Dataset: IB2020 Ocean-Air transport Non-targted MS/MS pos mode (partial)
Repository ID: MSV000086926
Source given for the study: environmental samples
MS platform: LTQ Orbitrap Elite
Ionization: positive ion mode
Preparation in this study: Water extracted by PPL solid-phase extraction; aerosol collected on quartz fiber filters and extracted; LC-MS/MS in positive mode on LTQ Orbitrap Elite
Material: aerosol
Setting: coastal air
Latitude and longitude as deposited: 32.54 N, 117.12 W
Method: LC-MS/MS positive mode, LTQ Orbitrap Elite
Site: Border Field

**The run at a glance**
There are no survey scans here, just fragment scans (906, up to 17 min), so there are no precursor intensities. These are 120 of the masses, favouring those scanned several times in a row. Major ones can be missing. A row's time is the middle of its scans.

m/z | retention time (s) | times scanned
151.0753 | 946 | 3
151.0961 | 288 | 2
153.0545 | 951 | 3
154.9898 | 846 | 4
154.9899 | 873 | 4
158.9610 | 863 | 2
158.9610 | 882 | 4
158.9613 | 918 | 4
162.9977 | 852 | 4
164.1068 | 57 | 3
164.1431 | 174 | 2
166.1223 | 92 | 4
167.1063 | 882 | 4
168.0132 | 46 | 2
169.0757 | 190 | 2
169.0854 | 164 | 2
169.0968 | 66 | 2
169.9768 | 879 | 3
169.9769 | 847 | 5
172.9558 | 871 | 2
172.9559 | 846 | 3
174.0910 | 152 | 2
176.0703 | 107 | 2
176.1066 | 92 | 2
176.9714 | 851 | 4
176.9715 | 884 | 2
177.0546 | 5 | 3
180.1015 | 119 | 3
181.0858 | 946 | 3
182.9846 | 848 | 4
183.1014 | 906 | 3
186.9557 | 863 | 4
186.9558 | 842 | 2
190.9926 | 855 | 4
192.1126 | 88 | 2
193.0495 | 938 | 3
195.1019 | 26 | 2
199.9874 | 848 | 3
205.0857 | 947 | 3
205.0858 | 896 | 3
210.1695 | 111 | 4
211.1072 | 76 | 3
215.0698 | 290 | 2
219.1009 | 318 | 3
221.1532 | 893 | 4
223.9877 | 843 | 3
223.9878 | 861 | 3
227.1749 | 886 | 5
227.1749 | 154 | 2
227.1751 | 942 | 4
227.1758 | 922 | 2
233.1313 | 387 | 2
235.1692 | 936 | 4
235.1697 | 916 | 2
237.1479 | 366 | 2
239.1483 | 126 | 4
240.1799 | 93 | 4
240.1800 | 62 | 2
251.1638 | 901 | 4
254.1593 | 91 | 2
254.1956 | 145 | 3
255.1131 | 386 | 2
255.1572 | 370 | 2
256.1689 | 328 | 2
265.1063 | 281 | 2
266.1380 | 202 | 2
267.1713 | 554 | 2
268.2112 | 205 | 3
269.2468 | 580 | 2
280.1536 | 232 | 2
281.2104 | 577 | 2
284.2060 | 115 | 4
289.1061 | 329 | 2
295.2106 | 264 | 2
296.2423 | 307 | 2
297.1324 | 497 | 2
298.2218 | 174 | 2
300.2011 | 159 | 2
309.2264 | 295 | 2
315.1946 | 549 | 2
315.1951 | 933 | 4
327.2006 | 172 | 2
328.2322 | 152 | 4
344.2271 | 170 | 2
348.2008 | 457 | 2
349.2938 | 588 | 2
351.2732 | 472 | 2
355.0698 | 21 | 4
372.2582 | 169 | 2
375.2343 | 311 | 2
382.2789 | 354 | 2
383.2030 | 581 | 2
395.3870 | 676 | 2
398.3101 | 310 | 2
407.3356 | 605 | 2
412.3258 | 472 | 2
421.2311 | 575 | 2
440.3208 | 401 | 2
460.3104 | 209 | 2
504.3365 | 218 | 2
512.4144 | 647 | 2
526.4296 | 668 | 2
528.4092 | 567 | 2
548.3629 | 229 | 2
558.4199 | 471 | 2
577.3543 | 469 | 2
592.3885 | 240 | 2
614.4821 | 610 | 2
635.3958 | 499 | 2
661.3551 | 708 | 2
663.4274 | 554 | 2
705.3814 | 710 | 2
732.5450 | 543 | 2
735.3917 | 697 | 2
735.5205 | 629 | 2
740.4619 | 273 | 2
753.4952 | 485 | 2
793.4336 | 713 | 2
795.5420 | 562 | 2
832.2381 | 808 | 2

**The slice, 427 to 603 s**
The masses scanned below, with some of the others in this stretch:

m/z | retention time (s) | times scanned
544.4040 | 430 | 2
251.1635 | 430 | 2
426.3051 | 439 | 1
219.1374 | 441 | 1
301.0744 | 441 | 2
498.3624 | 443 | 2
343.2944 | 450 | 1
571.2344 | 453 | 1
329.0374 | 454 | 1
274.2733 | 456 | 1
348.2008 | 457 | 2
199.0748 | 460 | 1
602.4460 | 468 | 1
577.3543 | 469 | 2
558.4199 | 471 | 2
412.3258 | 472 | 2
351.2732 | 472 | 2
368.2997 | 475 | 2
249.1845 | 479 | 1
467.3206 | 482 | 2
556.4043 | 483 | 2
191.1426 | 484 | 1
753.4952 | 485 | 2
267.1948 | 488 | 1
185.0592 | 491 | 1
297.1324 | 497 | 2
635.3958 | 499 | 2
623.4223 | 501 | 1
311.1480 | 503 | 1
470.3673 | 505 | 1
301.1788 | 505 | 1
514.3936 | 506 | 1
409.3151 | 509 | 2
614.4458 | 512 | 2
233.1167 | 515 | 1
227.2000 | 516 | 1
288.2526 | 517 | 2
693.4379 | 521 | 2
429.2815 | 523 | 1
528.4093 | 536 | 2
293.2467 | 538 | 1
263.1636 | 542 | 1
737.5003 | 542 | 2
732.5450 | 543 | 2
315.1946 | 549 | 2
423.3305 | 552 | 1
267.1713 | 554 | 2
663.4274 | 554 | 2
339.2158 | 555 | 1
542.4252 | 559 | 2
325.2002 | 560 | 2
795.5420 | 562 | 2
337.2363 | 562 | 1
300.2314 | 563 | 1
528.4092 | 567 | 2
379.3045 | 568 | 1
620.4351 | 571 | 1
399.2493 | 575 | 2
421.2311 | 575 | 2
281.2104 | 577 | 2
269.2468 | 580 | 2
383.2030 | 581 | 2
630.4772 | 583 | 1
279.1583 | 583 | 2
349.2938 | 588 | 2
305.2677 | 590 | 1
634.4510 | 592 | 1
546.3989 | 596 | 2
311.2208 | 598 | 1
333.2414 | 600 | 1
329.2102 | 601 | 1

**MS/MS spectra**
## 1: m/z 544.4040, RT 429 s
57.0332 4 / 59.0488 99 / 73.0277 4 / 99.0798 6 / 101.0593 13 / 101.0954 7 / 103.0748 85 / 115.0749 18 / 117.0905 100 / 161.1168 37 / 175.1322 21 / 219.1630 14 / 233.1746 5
Likely formula C26H54O10 ([M+NH4]+, ion C26H58NO10+). (p = 0.95). Class: Organooxygen compounds.
Fragment ions: 57.0332 C3H5O+ | 59.0488 C3H7O+ | 73.0277 C3H5O2+ | 99.0798 C6H11O+ | 101.0593 C5H9O2+ | 101.0954 C6H13O+ | 103.0748 C5H11O2+ | 115.0749 C6H11O2+ | 117.0905 C6H13O2+ | 161.1168 C8H17O3+ | 175.1322 C9H19O3+ | 233.1746 C12H25O4+

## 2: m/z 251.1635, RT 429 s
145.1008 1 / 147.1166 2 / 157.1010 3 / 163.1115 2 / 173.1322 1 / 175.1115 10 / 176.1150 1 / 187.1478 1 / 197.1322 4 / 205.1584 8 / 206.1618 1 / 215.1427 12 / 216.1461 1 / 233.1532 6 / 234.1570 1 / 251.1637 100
Likely formula C15H22O3 ([M+H]+, ion C15H23O3+). (p = 0.90).
Fragment ions: 145.1008 C11H13+ loss of C4H10O3 | 147.1166 C11H15+ loss of C4H8O3 | 157.1010 C12H13+ | 163.1115 C11H15O+ loss of C4H8O2 | 173.1322 C13H17+ loss of C2H6O3 | 175.1115 C12H15O+ loss of C3H8O2 | 187.1478 C14H19+ loss of CH2O2 + H2O | 197.1322 C15H17+ loss of 3 H2O | 205.1584 C14H21O+ loss of CH2O2 | 215.1427 C15H19O+ loss of 2 H2O | 233.1532 C15H21O2+ loss of H2O | 251.1637 precursor

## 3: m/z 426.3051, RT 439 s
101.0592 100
Likely formula C20H40O8 ([M+NH4]+, ion C20H44NO8+). (p = 0.92).
Structure candidates for C20H40O8 [M+NH4]+, most likely first: CC(=O)OCC(C)OCC(C)OCC(C)OCC(C)OCC(C)OCC(C)O (in silico), p=0.11 | CC(=O)OC(C)COC(C)COC(C)COC(C)COC(C)COC(C)CO (in silico), p=0.03 | something else, p=0.86
Fragment ions: 101.0592 C5H9O2+

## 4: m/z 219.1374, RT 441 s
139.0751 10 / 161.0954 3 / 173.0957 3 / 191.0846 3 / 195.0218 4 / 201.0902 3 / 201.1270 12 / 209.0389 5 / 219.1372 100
Composition C14H19O2+; not identified further. (p = 0.96).
Fragment ions: 139.0751 C8H11O2+ loss of C6H8 | 161.0954 C11H13O+ loss of C3H6O | 173.0957 C12H13O+ loss of C2H6O | 201.1270 C14H17O+ loss of H2O | 219.1372 precursor

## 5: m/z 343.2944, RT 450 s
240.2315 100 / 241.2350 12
Composition C19H39N2O3+; not identified further. (p = 1.00). Class: Carboxylic acids and derivatives.
Fragment ions: 240.2315 C15H30NO+ loss of C4H9NO2

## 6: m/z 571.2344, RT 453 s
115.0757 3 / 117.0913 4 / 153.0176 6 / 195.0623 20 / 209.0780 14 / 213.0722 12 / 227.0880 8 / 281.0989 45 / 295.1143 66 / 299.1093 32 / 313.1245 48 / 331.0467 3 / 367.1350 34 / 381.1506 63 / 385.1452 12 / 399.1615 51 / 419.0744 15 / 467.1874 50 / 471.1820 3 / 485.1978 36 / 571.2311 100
Likely formula C25H40O13 ([M+Na]+, ion C25H40NaO13+). (p = 0.97). Class: Carboxylic acids and derivatives.
Structure candidates for C25H40O13 [M+Na]+, most likely first: COC(=O)CC(C)OC(=O)CC(C)OC(=O)CC(C)OC(=O)CC(C)OC(=O)CC(C)OC(=O)CC(C)O (in silico), p=0.08 | CCC(O)C(=O)OC(CC)C(=O)OC(CC)C(=O)OC(CC)C(=O)OC(CC)C(=O)OC(CC)C(=O)OC, p=0.05 | something else, p=0.87
Fragment ions: 115.0757 C6H11O2+ | 117.0913 C6H13O2+ | 153.0176 C7H5O4+ | 195.0623 C8H12NaO4+ | 209.0780 C9H14NaO4+ | 213.0722 C8H14NaO5+ | 227.0880 C9H16NaO5+ | 281.0989 C12H18NaO6+ | 295.1143 C13H20NaO6+ | 299.1093 C12H20NaO7+ | 313.1245 C13H22NaO7+ | 367.1350 C16H24NaO8+ | 381.1506 C17H26NaO8+ loss of C8H14O5 | 385.1452 C16H26NaO9+ loss of C9H14O4 | 399.1615 C17H28NaO9+ loss of C8H12O4 | 467.1874 C21H32NaO10+ loss of C4H8O3 | 471.1820 C20H32NaO11+ loss of C5H8O2 | 485.1978 C21H34NaO11+ loss of C4H6O2 | 571.2311 precursor

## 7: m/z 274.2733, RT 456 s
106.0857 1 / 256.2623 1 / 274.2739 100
Tentative composition C16H36NO2+. This scan alone may not settle the call. (p = 0.89).
Fragment ions: 106.0857 C4H12NO2+ loss of C12H24 | 256.2623 C16H34NO+ loss of H2O | 274.2739 precursor

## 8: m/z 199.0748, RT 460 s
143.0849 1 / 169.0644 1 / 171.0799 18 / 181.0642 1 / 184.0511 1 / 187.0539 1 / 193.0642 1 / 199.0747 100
Composition C13H11O2+; not identified further. (p = 1.00).
Fragment ions: 143.0849 C11H11+ loss of C2O2 | 169.0644 C12H9O+ loss of CH2O | 171.0799 C12H11O+ loss of CO | 181.0642 C13H9O+ loss of H2O | 199.0747 precursor

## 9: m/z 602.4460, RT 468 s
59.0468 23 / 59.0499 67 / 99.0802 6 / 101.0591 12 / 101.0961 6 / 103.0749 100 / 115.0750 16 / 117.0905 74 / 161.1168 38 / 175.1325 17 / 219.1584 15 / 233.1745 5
Likely formula C29H60O11 ([M+NH4]+, ion C29H64NO11+). (p = 0.98). Class: Organooxygen compounds.
Fragment ions: 59.0499 C3H7O+ | 99.0802 C6H11O+ | 101.0591 C5H9O2+ | 101.0961 C6H13O+ | 103.0749 C5H11O2+ | 115.0750 C6H11O2+ | 117.0905 C6H13O2+ | 161.1168 C8H17O3+ | 175.1325 C9H19O3+ | 219.1584 C11H23O4+ | 233.1745 C12H25O4+

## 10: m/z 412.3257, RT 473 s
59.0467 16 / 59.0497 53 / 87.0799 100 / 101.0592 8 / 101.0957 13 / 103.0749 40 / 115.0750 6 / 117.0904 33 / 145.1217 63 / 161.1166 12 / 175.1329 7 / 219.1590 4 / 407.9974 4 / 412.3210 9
Likely formula C20H42O7 ([M+NH4]+, ion C20H46NO7+). (p = 0.91). Class: Organooxygen compounds.
Structure candidates for C20H42O7 [M+NH4]+, most likely first: CCOCC(C)OCC(C)OCC(C)OCC(C)OCC(C)OCC(C)O, p=0.41 | CCOC(C)COC(C)COC(C)COC(C)COC(C)COC(C)CO, p=0.25 | something else, p=0.34
Fragment ions: 59.0497 C3H7O+ | 87.0799 C5H11O+ | 101.0592 C5H9O2+ | 101.0957 C6H13O+ | 103.0749 C5H11O2+ | 115.0750 C6H11O2+ | 117.0904 C6H13O2+ | 145.1217 C8H17O2+ | 161.1166 C8H17O3+ | 175.1329 C9H19O3+ | 219.1590 C11H23O4+ | 412.3210 precursor

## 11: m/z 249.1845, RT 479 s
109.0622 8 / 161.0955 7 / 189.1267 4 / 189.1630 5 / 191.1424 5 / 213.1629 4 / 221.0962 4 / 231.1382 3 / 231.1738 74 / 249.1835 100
Likely formula C16H24O2 ([M+H]+, ion C16H25O2+). (p = 0.96).
Structure candidates for C16H24O2 [M+H]+, most likely first: CC1=C2CC3CC(CO)C(C)C2(CC1=O)C3(C)C, p=0.13 | CCCC1CCC2=C(CCC3(C)C2=CCC3O)O1, p=0.08 | CC1(C)CCCC2(C)C1=CC(=O)C1(C)OCCC21, p=0.04 | something else, p=0.75
Fragment ions: 161.0955 C11H13O+ loss of C5H12O | 189.1267 C13H17O+ loss of C3H8O | 189.1630 C14H21+ loss of C2H4O2 | 191.1424 C13H19O+ loss of C3H6O | 213.1629 C16H21+ loss of 2 H2O | 231.1738 C16H23O+ loss of H2O | 249.1835 precursor

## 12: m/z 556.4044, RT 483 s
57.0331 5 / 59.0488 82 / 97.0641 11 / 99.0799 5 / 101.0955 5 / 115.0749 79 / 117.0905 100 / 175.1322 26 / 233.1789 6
Likely formula C27H54O10 ([M+NH4]+, ion C27H58NO10+). (p = 0.95). Class: Organooxygen compounds.
Structure candidates for C27H54O10 [M+NH4]+, most likely first: CC(O)COC(C)COC(C)COC(C)COC(C)COC(C)COC(C)COC(C)COCC1CO1 (in silico), p=0.11 | CC(CO)OCC(C)OCC(C)OCC(C)OCC(C)OCC(C)OCC(C)OCC(C)OCC1CO1 (in silico), p=0.03 | something else, p=0.86
Fragment ions: 57.0331 C3H5O+ | 59.0488 C3H7O+ | 97.0641 C6H9O+ | 99.0799 C6H11O+ | 101.0955 C6H13O+ | 115.0749 C6H11O2+ | 117.0905 C6H13O2+ | 175.1322 C9H19O3+

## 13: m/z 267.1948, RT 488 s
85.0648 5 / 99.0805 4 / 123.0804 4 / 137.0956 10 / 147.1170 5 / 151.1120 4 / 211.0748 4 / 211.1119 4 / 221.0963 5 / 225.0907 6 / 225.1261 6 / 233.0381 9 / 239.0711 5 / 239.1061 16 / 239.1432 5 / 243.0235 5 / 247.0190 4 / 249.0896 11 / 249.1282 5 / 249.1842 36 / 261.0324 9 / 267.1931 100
Likely formula C16H26O3 ([M+H]+, ion C16H27O3+).

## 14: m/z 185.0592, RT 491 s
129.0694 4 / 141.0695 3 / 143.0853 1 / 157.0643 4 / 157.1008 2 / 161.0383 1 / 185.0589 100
Composition C12H9O2+; not identified further. (p = 1.00).
Fragment ions: 129.0694 C10H9+ loss of C2O2 | 141.0695 C11H9+ loss of CO2 | 157.0643 C11H9O+ loss of CO | 185.0589 precursor

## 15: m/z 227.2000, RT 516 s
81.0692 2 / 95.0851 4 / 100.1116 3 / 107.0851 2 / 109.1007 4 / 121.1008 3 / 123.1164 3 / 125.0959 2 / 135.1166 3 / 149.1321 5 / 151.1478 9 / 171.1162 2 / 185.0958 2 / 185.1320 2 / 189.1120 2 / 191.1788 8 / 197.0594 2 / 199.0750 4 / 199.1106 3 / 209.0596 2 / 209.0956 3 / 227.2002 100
Likely formula C14H26O2 ([M+H]+, ion C14H27O2+). (p = 0.92).
Fragment ions: 81.0692 C6H9+ loss of C8H18O2 | 95.0851 C7H11+ loss of C7H16O2 | 107.0851 C8H11+ | 109.1007 C8H13+ loss of C6H14O2 | 121.1008 C9H13+ | 123.1164 C9H15+ loss of C5H12O2 | 125.0959 C8H13O+ loss of C6H14O | 149.1321 C11H17+ | 151.1478 C11H19+ loss of C3H8O2 | 191.1788 C14H23+ loss of 2 H2O | 227.2002 precursor

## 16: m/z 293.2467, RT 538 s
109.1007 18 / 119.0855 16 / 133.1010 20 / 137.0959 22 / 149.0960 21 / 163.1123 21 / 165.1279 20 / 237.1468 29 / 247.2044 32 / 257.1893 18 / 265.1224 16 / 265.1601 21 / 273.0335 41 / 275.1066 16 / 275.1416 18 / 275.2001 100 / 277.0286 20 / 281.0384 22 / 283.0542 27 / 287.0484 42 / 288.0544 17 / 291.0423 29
Tentative composition C19H33O2+.

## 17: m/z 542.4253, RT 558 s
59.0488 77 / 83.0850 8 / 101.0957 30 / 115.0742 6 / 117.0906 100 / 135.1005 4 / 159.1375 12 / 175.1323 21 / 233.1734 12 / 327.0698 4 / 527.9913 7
Likely formula C27H56O9 ([M+NH4]+, ion C27H60NO9+). (p = 0.97). Class: Organooxygen compounds.
Structure candidates for C27H56O9 [M+NH4]+, most likely first: CCCOC(C)COC(C)COC(C)COC(C)COC(C)COC(C)COC(C)COC(C)CO, p=0.21 | CC(O)COC(C)COC(C)COC(C)COC(C)COC(C)COC(C)COC(C)COC(C)C (in silico), p=0.15 | something else, p=0.64
Fragment ions: 59.0488 C3H7O+ | 83.0850 C6H11+ | 101.0957 C6H13O+ | 115.0742 C6H11O2+ | 117.0906 C6H13O2+ | 135.1005 C6H15O3+ | 159.1375 C9H19O2+ | 175.1323 C9H19O3+ | 233.1734 C12H25O4+

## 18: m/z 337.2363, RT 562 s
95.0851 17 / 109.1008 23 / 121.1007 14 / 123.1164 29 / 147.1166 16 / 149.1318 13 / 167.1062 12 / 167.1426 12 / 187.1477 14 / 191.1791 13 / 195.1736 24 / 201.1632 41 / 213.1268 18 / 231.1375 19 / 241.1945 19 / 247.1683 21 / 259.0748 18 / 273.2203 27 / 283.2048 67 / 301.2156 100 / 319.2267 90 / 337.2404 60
Composition C20H33O4+; not identified further. (p = 1.00).
Fragment ions: 95.0851 C7H11+ | 109.1008 C8H13+ | 121.1007 C9H13+ | 123.1164 C9H15+ | 147.1166 C11H15+ loss of C9H18O4 | 149.1318 C11H17+ loss of C9H16O4 | 167.1062 C10H15O2+ loss of C10H18O2 | 167.1426 C11H19O+ loss of C9H14O3 | 187.1477 C14H19+ loss of C6H14O4 | 191.1791 C14H23+ loss of C6H10O4 | 195.1736 C13H23O+ loss of C7H10O3 | 201.1632 C15H21+ loss of C5H12O4 | 241.1945 C18H25+ | 247.1683 C16H23O2+ loss of C4H10O2 | 273.2203 C19H29O+ loss of CH2O2 + H2O | 283.2048 C20H27O+ loss of 3 H2O | 301.2156 C20H29O2+ loss of 2 H2O | 319.2267 C20H31O3+ loss of H2O

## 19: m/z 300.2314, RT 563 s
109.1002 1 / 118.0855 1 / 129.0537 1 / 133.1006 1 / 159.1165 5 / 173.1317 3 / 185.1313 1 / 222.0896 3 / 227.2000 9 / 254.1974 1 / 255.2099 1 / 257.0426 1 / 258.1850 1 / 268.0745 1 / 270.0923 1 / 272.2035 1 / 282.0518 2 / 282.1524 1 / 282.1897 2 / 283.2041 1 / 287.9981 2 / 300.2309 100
Losses from the precursor: NH3 to 283.2041, C3H6 to 258.1850, CH3NO to 255.2099. By mass alone: 173.1317 C13H17+, 159.1165 C12H15+, 133.1006 C10H13+.

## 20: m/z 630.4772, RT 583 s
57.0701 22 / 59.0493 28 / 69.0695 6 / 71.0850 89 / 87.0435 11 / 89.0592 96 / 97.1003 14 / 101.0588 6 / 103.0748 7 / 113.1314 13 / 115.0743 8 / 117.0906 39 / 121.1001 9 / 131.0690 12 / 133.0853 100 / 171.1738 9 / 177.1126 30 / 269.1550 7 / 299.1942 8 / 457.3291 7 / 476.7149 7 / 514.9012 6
Likely formula C31H64O11 ([M+NH4]+, ion C31H68NO11+). (p = 0.92). Class: Organooxygen compounds.
Structure candidates for C31H64O11 [M+NH4]+, most likely first: CCCCCCCCOCC(C)OCC(C)OCC(C)OCCOCCOCCOCCOCCOCCOCCO (in silico), p=0.15 | CCCCCCCCCCCOCCOCCOCCOCCOCCOCCOCCOCCOCCOCCO, p=0.03 | something else, p=0.82
Fragment ions: 57.0701 C4H9+ | 59.0493 C3H7O+ | 69.0695 C5H9+ | 71.0850 C5H11+ | 87.0435 C4H7O2+ | 89.0592 C4H9O2+ | 97.1003 C7H13+ | 101.0588 C5H9O2+ | 103.0748 C5H11O2+ | 113.1314 C8H17+ | 115.0743 C6H11O2+ | 117.0906 C6H13O2+ | 121.1001 C9H13+ | 131.0690 C6H11O3+ | 133.0853 C6H13O3+ | 171.1738 C11H23O+

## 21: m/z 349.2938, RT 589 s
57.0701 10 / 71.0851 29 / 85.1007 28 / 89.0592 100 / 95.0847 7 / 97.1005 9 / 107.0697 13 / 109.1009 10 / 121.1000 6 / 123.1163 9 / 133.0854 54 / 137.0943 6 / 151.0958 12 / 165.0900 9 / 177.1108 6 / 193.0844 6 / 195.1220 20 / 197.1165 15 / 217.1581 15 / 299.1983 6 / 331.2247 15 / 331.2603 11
Likely formula C19H40O5 ([M+H]+, ion C19H41O5+). (p = 0.95). Class: Organooxygen compounds.
Structure candidates for C19H40O5 [M+H]+, most likely first: 2-[2-[2-(2-undecoxyethoxy)ethoxy]ethoxy]ethanol, CCCCCCCCCCCOCCOCCOCCOCCO, p=0.43 | something else, p=0.57
Fragment ions: 57.0701 C4H9+ | 71.0851 C5H11+ | 85.1007 C6H13+ | 95.0847 C7H11+ | 97.1005 C7H13+ | 107.0697 C4H11O3+ | 109.1009 C8H13+ | 121.1000 C9H13+ | 123.1163 C9H15+ | 151.0958 C6H15O4+ loss of C13H26O | 195.1220 C8H19O5+ loss of C11H22

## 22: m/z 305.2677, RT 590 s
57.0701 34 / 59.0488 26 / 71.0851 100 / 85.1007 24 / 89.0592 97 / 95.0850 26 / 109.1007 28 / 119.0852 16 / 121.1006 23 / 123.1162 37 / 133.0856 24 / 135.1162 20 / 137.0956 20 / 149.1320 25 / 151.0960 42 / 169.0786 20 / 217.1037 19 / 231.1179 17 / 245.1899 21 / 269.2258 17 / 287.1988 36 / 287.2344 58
Likely formula C17H36O4 ([M+H]+, ion C17H37O4+). (p = 0.92).
Structure candidates for C17H36O4 [M+H]+, most likely first: 2-[2-(2-undecoxyethoxy)ethoxy]ethanol, CCCCCCCCCCCOCCOCCOCCO, p=0.20 | something else, p=0.80
Fragment ions: 57.0701 C4H9+ | 59.0488 C3H7O+ | 71.0851 C5H11+ | 85.1007 C6H13+ | 95.0850 C7H11+ | 109.1007 C8H13+ | 119.0852 C9H11+ | 121.1006 C9H13+ | 123.1162 C9H15+ | 135.1162 C10H15+ | 137.0956 C9H13O+ | 149.1320 C11H17+ | 151.0960 C6H15O4+ loss of C11H22

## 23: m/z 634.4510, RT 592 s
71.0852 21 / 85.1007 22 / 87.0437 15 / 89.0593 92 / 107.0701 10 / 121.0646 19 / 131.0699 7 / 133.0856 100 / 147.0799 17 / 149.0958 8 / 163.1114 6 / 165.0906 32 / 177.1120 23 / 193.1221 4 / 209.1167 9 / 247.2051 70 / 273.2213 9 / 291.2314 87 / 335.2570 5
C33H60O10, seen as [M+NH4]+. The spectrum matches Nonoxynol-9, CCCCCCCCCc1ccc(OCCOCCOCCOCCOCCOCCOCCOCCOCCO)cc1 (MSI level 2). Regioisomers cannot be ruled out by MS2.
Fragment ions: 71.0852 C5H11+ from *CCCCC | 85.1007 C6H13+ from *CCCCCC | 87.0437 C4H7O2+ | 89.0593 C4H9O2+ from *CCOCCO | 107.0701 C4H11O3+ from *OCCOCCO | 121.0646 C8H9O+ | 131.0699 C6H11O3+ | 133.0856 C6H13O3+ from *CCOCCOCCO | 147.0799 C10H11O+ | 149.0958 C10H13O+ | 163.1114 C11H15O+ | 165.0906 C10H13O2+ | 177.1120 C8H17O4+ from *CCOCCOCCOCCO | 193.1221 C12H17O2+ | 209.1167 C12H17O3+ | 247.2051 C17H27O+ from *CCOc1ccc(CCCCCCCCC)cc1 | 273.2213 C19H29O+ | 291.2314 C19H31O2+ from *CCOCCOc1ccc(CCCCCCCCC)cc1 | 335.2570 C21H35O3+ from *CCOCCOCCOc1ccc(CCCCCCCCC)cc1

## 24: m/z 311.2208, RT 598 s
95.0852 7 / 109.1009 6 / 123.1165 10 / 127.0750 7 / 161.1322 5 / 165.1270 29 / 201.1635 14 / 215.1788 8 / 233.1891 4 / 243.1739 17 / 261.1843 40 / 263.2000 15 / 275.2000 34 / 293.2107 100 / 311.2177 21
Composition C18H31O4+; not identified further. (p = 0.99).
Fragment ions: 95.0852 C7H11+ | 109.1009 C8H13+ | 123.1165 C9H15+ loss of C9H16O4 | 127.0750 C7H11O2+ loss of C11H20O2 | 161.1322 C12H17+ loss of C6H14O4 | 165.1270 C11H17O+ loss of C7H14O3 | 201.1635 C15H21+ | 215.1788 C16H23+ | 233.1891 C16H25O+ loss of C2H6O3 | 243.1739 C17H23O+ | 261.1843 C17H25O2+ | 263.2000 C17H27O2+ loss of CH4O2 | 275.2000 C18H27O2+ loss of 2 H2O | 293.2107 C18H29O3+ loss of H2O | 311.2177 precursor

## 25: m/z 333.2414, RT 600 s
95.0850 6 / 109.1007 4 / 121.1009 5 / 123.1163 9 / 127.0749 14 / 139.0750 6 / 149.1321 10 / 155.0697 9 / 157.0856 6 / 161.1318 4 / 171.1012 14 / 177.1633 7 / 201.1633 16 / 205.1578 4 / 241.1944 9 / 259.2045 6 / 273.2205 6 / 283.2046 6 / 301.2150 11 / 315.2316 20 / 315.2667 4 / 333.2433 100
Composition C21H33O3+; not identified further. (p = 1.00).
Fragment ions: 95.0850 C7H11+ | 109.1007 C8H13+ | 121.1009 C9H13+ | 123.1163 C9H15+ | 127.0749 C7H11O2+ | 139.0750 C8H11O2+ loss of C13H22O | 149.1321 C11H17+ loss of C10H16O3 | 155.0697 C8H11O3+ loss of C13H22 | 157.0856 C8H13O3+ loss of C13H20 | 161.1318 C12H17+ loss of C9H16O3 | 171.1012 C9H15O3+ loss of C12H18 | 177.1633 C13H21+ loss of C8H12O3 | 201.1633 C15H21+ loss of C6H12O3 | 205.1578 C14H21O+ loss of C7H12O2 | 241.1944 C18H25+ loss of C3H8O3 | 259.2045 C18H27O+ loss of C3H6O2 | 273.2205 C19H29O+ loss of C2H4O2 | 283.2046 C20H27O+ | 301.2150 C20H29O2+ loss of CH4O | 315.2316 C21H31O2+ loss of H2O | 333.2433 precursor

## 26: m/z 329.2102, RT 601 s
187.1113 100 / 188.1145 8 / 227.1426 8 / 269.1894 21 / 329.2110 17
Composition C21H29O3+; not identified further. (p = 1.00). Class: Prenol lipids.
Fragment ions: 187.1113 C13H15O+ loss of C8H14O2 | 227.1426 C16H19O+ loss of C5H10O2 | 269.1894 C19H25O+ loss of C2H4O2 | 329.2110 precursor

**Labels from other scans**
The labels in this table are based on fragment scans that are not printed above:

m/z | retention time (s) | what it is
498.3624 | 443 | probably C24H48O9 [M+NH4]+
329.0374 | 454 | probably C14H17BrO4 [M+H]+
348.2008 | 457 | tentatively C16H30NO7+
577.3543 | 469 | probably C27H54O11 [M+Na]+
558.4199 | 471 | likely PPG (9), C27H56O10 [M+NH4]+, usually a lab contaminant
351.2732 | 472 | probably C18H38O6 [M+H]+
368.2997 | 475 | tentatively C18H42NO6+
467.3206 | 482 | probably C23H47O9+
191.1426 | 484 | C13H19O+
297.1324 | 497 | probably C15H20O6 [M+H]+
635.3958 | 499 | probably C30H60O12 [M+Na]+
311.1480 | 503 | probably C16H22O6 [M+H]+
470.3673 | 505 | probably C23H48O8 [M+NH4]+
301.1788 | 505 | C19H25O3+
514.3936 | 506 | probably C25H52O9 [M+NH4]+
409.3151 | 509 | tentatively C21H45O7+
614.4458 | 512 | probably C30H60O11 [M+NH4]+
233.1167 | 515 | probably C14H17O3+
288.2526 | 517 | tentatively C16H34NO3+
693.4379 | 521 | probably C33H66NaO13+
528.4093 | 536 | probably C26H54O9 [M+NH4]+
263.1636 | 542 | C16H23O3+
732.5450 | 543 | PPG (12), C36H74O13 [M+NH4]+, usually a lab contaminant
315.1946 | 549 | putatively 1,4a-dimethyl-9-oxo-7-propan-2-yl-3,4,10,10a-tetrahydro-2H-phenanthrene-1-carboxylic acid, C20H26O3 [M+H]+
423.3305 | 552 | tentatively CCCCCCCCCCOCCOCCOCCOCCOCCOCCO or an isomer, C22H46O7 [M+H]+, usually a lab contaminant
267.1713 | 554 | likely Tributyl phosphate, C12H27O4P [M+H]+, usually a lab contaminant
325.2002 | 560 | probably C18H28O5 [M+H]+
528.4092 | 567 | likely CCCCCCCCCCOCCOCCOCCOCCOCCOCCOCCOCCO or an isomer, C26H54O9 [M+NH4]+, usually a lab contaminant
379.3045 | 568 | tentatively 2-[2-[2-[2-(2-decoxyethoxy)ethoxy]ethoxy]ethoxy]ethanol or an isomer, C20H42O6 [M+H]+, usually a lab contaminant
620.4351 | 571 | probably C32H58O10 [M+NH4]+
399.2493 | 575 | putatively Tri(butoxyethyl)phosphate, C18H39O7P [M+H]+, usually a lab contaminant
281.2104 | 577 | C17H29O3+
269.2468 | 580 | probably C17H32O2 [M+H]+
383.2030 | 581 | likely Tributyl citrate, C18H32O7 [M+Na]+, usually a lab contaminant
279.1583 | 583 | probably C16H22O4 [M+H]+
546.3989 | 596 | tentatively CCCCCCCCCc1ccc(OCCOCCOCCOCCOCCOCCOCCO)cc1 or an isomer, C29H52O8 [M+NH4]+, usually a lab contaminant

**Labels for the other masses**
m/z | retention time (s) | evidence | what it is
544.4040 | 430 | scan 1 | probably C26H54O10 [M+NH4]+
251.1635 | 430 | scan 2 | probably C15H22O3 [M+H]+
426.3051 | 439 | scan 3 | probably C20H40O8 [M+NH4]+
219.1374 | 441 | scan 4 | C14H19O2+
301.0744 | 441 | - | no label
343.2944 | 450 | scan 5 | C19H39N2O3+
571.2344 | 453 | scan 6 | probably C25H40O13 [M+Na]+
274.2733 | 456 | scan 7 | tentatively C16H36NO2+
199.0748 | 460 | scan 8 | C13H11O2+
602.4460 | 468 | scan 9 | probably C29H60O11 [M+NH4]+
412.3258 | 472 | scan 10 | probably C20H42O7 [M+NH4]+
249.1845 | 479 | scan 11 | probably C16H24O2 [M+H]+
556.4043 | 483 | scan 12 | probably C27H54O10 [M+NH4]+
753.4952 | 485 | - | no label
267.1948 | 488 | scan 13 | probably C16H26O3 [M+H]+
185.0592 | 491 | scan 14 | C12H9O2+
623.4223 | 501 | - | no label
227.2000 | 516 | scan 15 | probably C14H26O2 [M+H]+
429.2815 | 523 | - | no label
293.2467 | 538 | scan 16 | tentatively C19H33O2+
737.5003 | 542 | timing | probably [M+Na]+ of the molecule that gives 732.5450 (PPG (12)), usually a lab contaminant
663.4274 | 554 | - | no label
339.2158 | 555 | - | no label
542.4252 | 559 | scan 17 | probably C27H56O9 [M+NH4]+
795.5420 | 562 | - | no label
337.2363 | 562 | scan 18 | C20H33O4+
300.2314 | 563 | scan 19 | no label
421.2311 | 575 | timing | probably [M+Na]+ of the molecule that gives 399.2493 (putatively Tri(butoxyethyl)phosphate), usually a lab contaminant
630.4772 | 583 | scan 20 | probably C31H64O11 [M+NH4]+
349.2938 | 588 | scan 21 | probably C19H40O5 [M+H]+
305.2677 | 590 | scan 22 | probably C17H36O4 [M+H]+
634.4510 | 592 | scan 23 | putatively Nonoxynol-9, C33H60O10 [M+NH4]+, usually a lab contaminant
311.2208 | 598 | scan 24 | C18H31O4+
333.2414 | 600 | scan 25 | C21H33O3+
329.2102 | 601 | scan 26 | C21H29O3+

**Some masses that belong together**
- At 543 s, 2 masses probably come from one molecule, PPG (12) (C36H74O13), usually a lab contaminant: 732.5450 [M+NH4]+ and 737.5003 [M+Na]+.
- At 575 s, 2 masses probably come from one molecule, putatively Tri(butoxyethyl)phosphate (C18H39O7P), usually a lab contaminant: 399.2493 [M+H]+ and 421.2311 [M+Na]+.